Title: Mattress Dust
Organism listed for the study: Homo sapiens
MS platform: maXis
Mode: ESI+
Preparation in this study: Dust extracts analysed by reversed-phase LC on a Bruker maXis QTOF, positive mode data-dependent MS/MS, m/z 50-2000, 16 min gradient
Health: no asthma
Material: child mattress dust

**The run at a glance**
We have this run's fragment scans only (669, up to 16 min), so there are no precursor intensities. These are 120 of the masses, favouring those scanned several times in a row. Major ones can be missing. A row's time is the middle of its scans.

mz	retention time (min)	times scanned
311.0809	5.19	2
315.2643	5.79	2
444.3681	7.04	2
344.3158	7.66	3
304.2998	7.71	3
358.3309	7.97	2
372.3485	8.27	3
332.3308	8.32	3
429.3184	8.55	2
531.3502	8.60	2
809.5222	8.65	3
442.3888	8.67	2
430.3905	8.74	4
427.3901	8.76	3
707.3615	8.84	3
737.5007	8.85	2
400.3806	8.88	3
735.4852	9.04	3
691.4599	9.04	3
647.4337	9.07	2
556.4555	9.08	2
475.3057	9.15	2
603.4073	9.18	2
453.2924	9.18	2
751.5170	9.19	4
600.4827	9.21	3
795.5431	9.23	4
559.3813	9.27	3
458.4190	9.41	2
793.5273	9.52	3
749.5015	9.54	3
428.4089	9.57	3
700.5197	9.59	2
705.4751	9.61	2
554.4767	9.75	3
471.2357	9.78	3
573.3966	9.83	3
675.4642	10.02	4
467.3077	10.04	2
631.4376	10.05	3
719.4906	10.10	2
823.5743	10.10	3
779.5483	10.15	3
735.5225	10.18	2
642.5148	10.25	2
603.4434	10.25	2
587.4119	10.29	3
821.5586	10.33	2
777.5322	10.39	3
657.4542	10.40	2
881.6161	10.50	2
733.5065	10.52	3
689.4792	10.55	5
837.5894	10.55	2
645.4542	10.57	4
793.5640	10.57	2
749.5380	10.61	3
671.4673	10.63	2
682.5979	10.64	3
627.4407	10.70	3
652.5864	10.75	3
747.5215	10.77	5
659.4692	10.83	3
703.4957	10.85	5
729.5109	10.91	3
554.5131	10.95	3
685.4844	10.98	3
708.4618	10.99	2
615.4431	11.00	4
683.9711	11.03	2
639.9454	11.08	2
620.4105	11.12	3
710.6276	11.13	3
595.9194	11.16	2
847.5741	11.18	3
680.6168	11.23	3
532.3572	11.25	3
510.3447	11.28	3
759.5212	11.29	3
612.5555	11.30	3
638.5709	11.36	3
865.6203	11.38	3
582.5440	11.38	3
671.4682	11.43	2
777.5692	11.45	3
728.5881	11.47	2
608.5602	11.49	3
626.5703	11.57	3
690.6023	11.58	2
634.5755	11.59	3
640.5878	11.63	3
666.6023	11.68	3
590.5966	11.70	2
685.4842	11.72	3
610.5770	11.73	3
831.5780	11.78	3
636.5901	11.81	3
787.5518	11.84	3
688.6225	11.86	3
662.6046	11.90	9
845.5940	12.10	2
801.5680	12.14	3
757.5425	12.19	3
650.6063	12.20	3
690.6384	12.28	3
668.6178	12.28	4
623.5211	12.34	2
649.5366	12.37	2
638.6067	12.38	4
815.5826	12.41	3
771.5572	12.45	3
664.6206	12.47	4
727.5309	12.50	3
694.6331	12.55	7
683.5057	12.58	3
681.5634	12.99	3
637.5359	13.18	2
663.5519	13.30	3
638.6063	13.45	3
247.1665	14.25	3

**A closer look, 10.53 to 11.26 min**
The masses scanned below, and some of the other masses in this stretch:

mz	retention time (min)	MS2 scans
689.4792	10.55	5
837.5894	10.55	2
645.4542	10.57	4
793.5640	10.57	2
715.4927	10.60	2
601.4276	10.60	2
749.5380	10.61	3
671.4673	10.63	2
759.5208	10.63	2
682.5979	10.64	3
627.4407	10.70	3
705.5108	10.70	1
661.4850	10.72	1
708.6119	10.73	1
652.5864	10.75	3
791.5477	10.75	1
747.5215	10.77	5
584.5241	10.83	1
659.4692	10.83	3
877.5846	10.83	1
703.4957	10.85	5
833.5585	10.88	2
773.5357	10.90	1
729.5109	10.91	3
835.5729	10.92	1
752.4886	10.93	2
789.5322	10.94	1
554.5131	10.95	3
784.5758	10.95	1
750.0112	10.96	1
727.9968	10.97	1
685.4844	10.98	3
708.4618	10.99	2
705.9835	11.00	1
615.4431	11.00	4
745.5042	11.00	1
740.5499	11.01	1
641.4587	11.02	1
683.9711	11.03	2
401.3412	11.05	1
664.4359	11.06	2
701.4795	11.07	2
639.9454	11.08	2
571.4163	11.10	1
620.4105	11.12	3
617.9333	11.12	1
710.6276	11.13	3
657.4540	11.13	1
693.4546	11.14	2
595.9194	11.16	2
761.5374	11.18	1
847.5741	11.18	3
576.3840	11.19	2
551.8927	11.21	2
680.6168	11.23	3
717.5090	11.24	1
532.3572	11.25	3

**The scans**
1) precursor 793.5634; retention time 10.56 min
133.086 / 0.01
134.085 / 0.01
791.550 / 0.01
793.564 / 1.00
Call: Ion formula probably C40H82NaO13+. Another ion of the same compound would help confirm this.

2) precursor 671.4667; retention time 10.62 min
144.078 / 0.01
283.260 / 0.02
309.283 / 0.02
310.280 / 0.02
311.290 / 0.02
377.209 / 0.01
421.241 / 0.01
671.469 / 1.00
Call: Ion formula probably C37H67O10+. Another ion of the same compound would help confirm this.

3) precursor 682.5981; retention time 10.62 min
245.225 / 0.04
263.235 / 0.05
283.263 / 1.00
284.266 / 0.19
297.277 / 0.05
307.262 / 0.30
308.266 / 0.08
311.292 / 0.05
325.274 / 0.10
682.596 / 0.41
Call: Ion formula probably C41H80NO6+. (p = 0.58).
Fragment ions: 245.225 C18H29+ | 263.235 C18H31O+ | 283.263 C18H35O2+ | 297.277 C19H37O2+ | 307.262 C20H35O2+ | 311.292 C20H39O2+ | 325.274 C20H37O3+ | 682.596 precursor

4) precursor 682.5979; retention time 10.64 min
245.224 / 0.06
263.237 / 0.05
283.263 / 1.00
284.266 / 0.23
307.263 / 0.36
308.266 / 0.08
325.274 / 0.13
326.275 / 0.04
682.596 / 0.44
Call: Ion formula probably C41H80NO6+. (p = 0.58).
Fragment ions: 245.224 C18H29+ | 263.237 C18H31O+ | 283.263 C18H35O2+ | 307.263 C20H35O2+ | 325.274 C20H37O3+ | 682.596 precursor

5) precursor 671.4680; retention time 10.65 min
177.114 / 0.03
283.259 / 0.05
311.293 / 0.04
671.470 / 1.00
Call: Ion formula probably C37H67O10+. Another ion of the same compound would help confirm this. (p = 0.69).
Fragment ions: 311.293 C20H39O2+ | 671.470 precursor

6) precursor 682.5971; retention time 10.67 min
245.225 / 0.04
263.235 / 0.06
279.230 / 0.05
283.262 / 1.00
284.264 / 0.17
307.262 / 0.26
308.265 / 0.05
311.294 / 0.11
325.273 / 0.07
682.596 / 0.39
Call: Ion formula probably C41H80NO6+. (p = 0.58).
Fragment ions: 245.225 C18H29+ | 263.235 C18H31O+ | 279.230 C18H31O2+ | 283.262 C18H35O2+ | 307.262 C20H35O2+ | 311.294 C20H39O2+ | 325.273 C20H37O3+ | 682.596 precursor

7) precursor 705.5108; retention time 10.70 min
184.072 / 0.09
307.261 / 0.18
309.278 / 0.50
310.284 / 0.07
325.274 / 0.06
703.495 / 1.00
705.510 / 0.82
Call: Candidate ion formulas, none certain: C38H73O11+ 0.17. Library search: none.

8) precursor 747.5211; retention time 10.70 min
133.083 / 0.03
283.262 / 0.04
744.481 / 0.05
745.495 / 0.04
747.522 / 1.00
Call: Ion formula probably C38H76NaO12+. A better scan would help confirm this.

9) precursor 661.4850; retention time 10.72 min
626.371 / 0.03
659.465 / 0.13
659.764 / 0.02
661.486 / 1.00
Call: Ion formula C34H70NaO10+; adduct and structure open. Another ion of the same compound would help confirm this.

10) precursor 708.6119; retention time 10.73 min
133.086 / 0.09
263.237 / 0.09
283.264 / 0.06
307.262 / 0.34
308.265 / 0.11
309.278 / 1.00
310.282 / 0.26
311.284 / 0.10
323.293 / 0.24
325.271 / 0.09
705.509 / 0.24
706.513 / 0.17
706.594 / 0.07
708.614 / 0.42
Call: Ion formula probably C43H82NO6+. (p = 0.56).
Fragment ions: 263.237 C18H31O+ | 283.264 C18H35O2+ | 307.262 C20H35O2+ | 309.278 C20H37O2+ | 323.293 C21H39O2+ | 325.271 C20H37O3+ | 708.614 precursor

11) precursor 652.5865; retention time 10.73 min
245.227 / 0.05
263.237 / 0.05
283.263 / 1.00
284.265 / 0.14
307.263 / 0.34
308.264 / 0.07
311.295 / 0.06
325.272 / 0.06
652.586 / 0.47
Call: C40H78NO5+; most likely C40H74O5 as [M+NH4]+. No structure assigned. (p = 0.74).
Fragment ions: 245.227 C18H29+ | 263.237 C18H31O+ | 283.263 C18H35O2+ | 307.263 C20H35O2+ | 311.295 C20H39O2+ | 325.272 C20H37O3+ | 652.586 precursor
Structure candidates for C40H74O5 [M+NH4]+, most likely first: 16% CCCCCC=CCC=CCCCCCCCC(=O)OCCOCCOC(=O)CCCCCCCCCCCCCCCCC (in silico) | 84% something else

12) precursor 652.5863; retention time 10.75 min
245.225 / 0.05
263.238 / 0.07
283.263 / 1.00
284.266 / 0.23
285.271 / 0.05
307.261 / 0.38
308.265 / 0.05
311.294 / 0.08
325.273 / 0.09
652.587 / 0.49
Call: C40H78NO5+; most likely C40H74O5 as [M+NH4]+. No structure assigned. (p = 0.74).
Fragment ions: 245.225 C18H29+ | 263.238 C18H31O+ | 283.263 C18H35O2+ | 307.261 C20H35O2+ | 311.294 C20H39O2+ | 325.273 C20H37O3+ | 652.587 precursor
Structure candidates for C40H74O5 [M+NH4]+, most likely first: 16% CCCCCC=CCC=CCCCCCCCC(=O)OCCOCCOC(=O)CCCCCCCCCCCCCCCCC (in silico) | 84% something else

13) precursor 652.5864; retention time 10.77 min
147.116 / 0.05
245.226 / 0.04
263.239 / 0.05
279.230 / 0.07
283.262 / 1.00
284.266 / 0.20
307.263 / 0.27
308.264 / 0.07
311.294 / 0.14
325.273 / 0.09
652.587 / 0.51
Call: C40H78NO5+; most likely C40H74O5 as [M+NH4]+. No structure assigned. (p = 0.74).
Fragment ions: 147.116 C11H15+ | 245.226 C18H29+ | 263.239 C18H31O+ | 279.230 C18H31O2+ | 283.262 C18H35O2+ | 307.263 C20H35O2+ | 311.294 C20H39O2+ | 325.273 C20H37O3+ | 652.587 precursor
Structure candidates for C40H74O5 [M+NH4]+, most likely first: 16% CCCCCC=CCC=CCCCCCCCC(=O)OCCOCCOC(=O)CCCCCCCCCCCCCCCCC (in silico) | 84% something else

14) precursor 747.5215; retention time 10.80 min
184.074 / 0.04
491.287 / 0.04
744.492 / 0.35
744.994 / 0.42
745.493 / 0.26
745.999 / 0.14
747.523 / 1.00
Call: Ion formula probably C38H76NaO12+. A better scan would help confirm this. Some main peaks are unassigned, so the spectrum may be mixed.

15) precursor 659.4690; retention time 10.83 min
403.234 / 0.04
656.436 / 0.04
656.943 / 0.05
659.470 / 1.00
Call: Ion formula probably C34H68NaO10+. Another ion of the same compound would help confirm this.

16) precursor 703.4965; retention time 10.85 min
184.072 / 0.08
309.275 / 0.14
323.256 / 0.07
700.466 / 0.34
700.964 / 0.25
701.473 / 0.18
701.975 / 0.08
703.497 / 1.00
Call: Ion formula probably C36H72NaO11+. Another ion of the same compound would help confirm this.

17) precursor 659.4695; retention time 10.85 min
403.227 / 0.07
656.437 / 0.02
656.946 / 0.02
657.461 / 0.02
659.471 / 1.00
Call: Ion formula probably C34H68NaO10+. Another ion of the same compound would help confirm this. (p = 0.71).
Fragment ions: 403.227 C18H36NaO8+ | 659.471 precursor

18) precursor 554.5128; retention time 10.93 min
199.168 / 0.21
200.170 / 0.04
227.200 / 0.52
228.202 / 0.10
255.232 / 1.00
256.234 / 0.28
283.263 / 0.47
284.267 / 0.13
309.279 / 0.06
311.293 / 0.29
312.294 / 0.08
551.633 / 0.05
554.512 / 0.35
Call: Tentatively FAHFA 34:1, CCCCCCC=CCCCCCCCC(=O)OC(CCCCCCCCC)CCCCCCCC(=O)O or a related isomer (C34H64O4, [M+NH4]+). (p = 0.58).
Fragment ions: 199.168 C12H23O2+ | 227.200 C14H27O2+ | 255.232 C16H31O2+ | 283.263 C18H35O2+ | 309.279 C20H37O2+ | 311.293 C20H39O2+ | 554.512 precursor

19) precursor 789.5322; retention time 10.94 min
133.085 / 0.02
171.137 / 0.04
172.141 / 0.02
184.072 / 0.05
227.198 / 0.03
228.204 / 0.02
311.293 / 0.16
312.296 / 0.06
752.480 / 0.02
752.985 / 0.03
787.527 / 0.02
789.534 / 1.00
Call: Tentatively CCCCCCCCCCCC(=O)OCCOCCOCCOCCOCCOCCOCCOCCOCCOCCOC(=O)CCCCCCC or a related isomer (C40H78O13, [M+Na]+). (p = 0.68). Likely class: Glycerolipids. Another ion of the same compound would help confirm this.
Fragment ions: 133.085 C6H13O3+ | 171.137 C10H19O2+ | 227.198 C14H27O2+ | 311.293 C20H39O2+

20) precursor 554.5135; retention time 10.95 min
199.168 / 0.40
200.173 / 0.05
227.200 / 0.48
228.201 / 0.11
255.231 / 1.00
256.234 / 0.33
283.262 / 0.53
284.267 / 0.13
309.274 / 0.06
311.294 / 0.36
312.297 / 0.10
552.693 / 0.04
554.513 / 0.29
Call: Tentatively FAHFA 34:1, CCCCCCC=CCCCCCCCC(=O)OC(CCCCCCCCC)CCCCCCCC(=O)O or a related isomer (C34H64O4, [M+NH4]+). (p = 0.58).
Fragment ions: 199.168 C12H23O2+ | 227.200 C14H27O2+ | 255.231 C16H31O2+ | 283.262 C18H35O2+ | 311.294 C20H39O2+ | 554.513 precursor

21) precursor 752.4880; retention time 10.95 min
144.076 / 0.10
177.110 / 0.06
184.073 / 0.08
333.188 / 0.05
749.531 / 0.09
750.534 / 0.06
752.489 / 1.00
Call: Ion formula probably C41H71NO9P+.

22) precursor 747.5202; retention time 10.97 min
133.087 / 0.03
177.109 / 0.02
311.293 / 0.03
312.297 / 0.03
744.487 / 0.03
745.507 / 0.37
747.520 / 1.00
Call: Ion formula probably C38H76NaO12+.

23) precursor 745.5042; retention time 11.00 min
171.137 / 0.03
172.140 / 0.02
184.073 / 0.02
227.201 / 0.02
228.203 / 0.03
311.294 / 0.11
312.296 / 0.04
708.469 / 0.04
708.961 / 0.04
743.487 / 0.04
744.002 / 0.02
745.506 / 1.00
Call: C38H74NaO12+; most likely C38H74O12 as [M+Na]+. No structure assigned. Another ion of the same compound would help confirm this. (p = 0.73).
Fragment ions: 171.137 C10H19O2+ | 227.201 C14H27O2+ | 311.294 C20H39O2+ | 745.506 precursor

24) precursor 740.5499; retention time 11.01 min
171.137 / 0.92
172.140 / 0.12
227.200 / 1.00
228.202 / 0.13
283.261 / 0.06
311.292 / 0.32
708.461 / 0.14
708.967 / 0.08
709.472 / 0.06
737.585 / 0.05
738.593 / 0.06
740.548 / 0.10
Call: Appears at about the same time as scan 23, and together they fit one molecule, C38H74O12, as [M+Na]+ there and [M+NH4]+ here. Tentatively CCCCCCCCCCCC(=O)OCCOCCOCCOCCOCCOCCOCCOCCOCCOC(=O)CCCCCCC or a related isomer (C38H74O12, [M+NH4]+). (p = 0.51).
Fragment ions: 171.137 C10H19O2+ | 227.200 C14H27O2+ | 283.261 C18H35O2+ | 311.292 C20H39O2+ | 740.548 precursor

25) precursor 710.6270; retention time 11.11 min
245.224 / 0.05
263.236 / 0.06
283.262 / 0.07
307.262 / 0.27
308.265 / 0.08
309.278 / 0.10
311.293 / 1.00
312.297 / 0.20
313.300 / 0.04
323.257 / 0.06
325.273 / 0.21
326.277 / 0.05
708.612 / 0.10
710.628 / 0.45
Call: Ion formula probably C43H84NO6+. (p = 0.51).
Fragment ions: 245.224 C18H29+ | 263.236 C18H31O+ | 283.262 C18H35O2+ | 307.262 C20H35O2+ | 309.278 C20H37O2+ | 311.293 C20H39O2+ | 323.257 C20H35O3+ | 325.273 C20H37O3+ | 710.628 precursor

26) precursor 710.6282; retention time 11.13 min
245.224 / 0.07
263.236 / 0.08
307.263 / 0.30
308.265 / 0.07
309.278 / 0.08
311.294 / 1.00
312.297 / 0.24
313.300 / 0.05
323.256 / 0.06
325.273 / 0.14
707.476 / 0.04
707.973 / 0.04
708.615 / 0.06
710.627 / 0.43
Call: Ion formula probably C43H84NO6+. (p = 0.51).
Fragment ions: 245.224 C18H29+ | 263.236 C18H31O+ | 307.263 C20H35O2+ | 309.278 C20H37O2+ | 311.294 C20H39O2+ | 323.256 C20H35O3+ | 325.273 C20H37O3+ | 710.627 precursor

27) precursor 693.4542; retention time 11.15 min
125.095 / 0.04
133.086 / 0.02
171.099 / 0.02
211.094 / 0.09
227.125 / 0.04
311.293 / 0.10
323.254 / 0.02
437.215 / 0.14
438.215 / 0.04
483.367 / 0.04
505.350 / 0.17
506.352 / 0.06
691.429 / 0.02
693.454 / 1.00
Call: Ion formula probably C37H66NaO10+.
Fragment ions: 171.099 C7H16NaO3+ | 311.293 C20H39O2+ | 323.254 C18H36NaO3+ | 437.215 C21H34NaO8+ | 693.454 precursor

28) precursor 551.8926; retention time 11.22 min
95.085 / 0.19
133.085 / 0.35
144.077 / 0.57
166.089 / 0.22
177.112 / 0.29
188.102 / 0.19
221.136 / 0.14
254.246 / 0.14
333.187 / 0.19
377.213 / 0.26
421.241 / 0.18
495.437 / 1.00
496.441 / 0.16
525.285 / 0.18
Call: No formula scored well. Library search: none.

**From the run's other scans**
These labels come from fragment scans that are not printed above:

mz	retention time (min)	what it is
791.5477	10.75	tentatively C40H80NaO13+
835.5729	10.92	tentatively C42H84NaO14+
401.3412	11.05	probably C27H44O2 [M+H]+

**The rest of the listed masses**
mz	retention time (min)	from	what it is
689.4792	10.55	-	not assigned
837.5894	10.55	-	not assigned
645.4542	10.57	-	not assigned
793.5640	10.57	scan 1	tentatively C40H82NaO13+
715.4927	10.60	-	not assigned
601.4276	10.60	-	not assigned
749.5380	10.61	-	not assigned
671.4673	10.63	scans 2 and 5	tentatively C37H67O10+
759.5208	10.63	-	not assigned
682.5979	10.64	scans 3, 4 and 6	tentatively C41H80NO6+
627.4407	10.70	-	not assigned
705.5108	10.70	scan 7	not assigned
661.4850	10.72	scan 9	probably C34H70NaO10+
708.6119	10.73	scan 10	tentatively C43H82NO6+
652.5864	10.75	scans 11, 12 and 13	probably C40H74O5 [M+NH4]+
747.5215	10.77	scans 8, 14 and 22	tentatively C38H76NaO12+
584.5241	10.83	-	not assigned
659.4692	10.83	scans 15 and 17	tentatively C34H68NaO10+
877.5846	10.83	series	likely a PEG-type polymer or detergent, in a series 44.026 Da apart in neutral mass
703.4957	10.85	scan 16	tentatively C36H72NaO11+
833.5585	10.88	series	likely a PEG-type polymer or detergent, in a series 44.026 Da apart in neutral mass
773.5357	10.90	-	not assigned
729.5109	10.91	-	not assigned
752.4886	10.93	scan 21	tentatively C41H71NO9P+, in a PEG-type series, so probably a contaminant
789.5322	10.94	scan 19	tentatively CCCCCCCCCCCC(=O)OCCOCCOCCOCCOCCOCCOCCOCCOCCOCCOC(=O)CCCCCCC or an isomer, C40H78O13 [M+Na]+, usually a lab contaminant
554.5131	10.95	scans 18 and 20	tentatively FAHFA 34:1 or an isomer, C34H64O4 [M+NH4]+
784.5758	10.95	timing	probably [M+NH4]+ of the molecule that gives 789.5322 (C40H78O13), usually a lab contaminant
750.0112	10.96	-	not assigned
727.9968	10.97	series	likely a PEG-type polymer or detergent, in a series 44.026 Da apart in neutral mass
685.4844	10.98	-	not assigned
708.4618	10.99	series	likely a PEG-type polymer or detergent, in a series 44.026 Da apart in neutral mass
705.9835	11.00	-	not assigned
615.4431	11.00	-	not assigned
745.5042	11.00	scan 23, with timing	probably [M+Na]+ of the molecule that gives 740.5499 (C38H74O12), usually a lab contaminant
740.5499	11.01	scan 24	tentatively CCCCCCCCCCCC(=O)OCCOCCOCCOCCOCCOCCOCCOCCOCCOC(=O)CCCCCCC or an isomer, C38H74O12 [M+NH4]+, usually a lab contaminant
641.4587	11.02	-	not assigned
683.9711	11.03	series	likely a PEG-type polymer or detergent, in a series 44.026 Da apart in neutral mass
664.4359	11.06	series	likely a PEG-type polymer or detergent, in a series 44.026 Da apart in neutral mass
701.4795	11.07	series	likely a PEG-type polymer or detergent, in a series 44.026 Da apart in neutral mass
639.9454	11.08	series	likely a PEG-type polymer or detergent, in a series 44.026 Da apart in neutral mass
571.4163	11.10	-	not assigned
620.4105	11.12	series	likely a PEG-type polymer or detergent, in a series 44.026 Da apart in neutral mass
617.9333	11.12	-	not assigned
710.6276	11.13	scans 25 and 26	tentatively C43H84NO6+
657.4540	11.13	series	likely a PEG-type polymer or detergent, in a series 44.026 Da apart in neutral mass
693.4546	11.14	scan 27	tentatively C37H66NaO10+
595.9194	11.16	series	likely a PEG-type polymer or detergent, in a series 44.026 Da apart in neutral mass
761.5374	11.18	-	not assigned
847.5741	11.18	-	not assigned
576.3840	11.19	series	likely a PEG-type polymer or detergent, in a series 44.026 Da apart in neutral mass
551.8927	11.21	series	likely a PEG-type polymer or detergent, in a series 44.026 Da apart in neutral mass
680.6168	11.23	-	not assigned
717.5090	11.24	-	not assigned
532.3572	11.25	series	likely a PEG-type polymer or detergent, in a series 44.026 Da apart in neutral mass

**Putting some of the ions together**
- At 10.94 min, 2 masses probably come from one molecule, tentatively CCCCCCCCCCCC(=O)OCCOCCOCCOCCOCCOCCOCCOCCOCCOCCOC(=O)CCCCCCC or an isomer (C40H78O13), usually a lab contaminant: 789.5322 [M+Na]+ and 784.5758 [M+NH4]+.
- At 11.01 min, 2 masses probably come from one molecule, tentatively CCCCCCCCCCCC(=O)OCCOCCOCCOCCOCCOCCOCCOCCOCCOC(=O)CCCCCCC or an isomer (C38H74O12), usually a lab contaminant: 740.5499 [M+NH4]+ and 745.5042 [M+Na]+.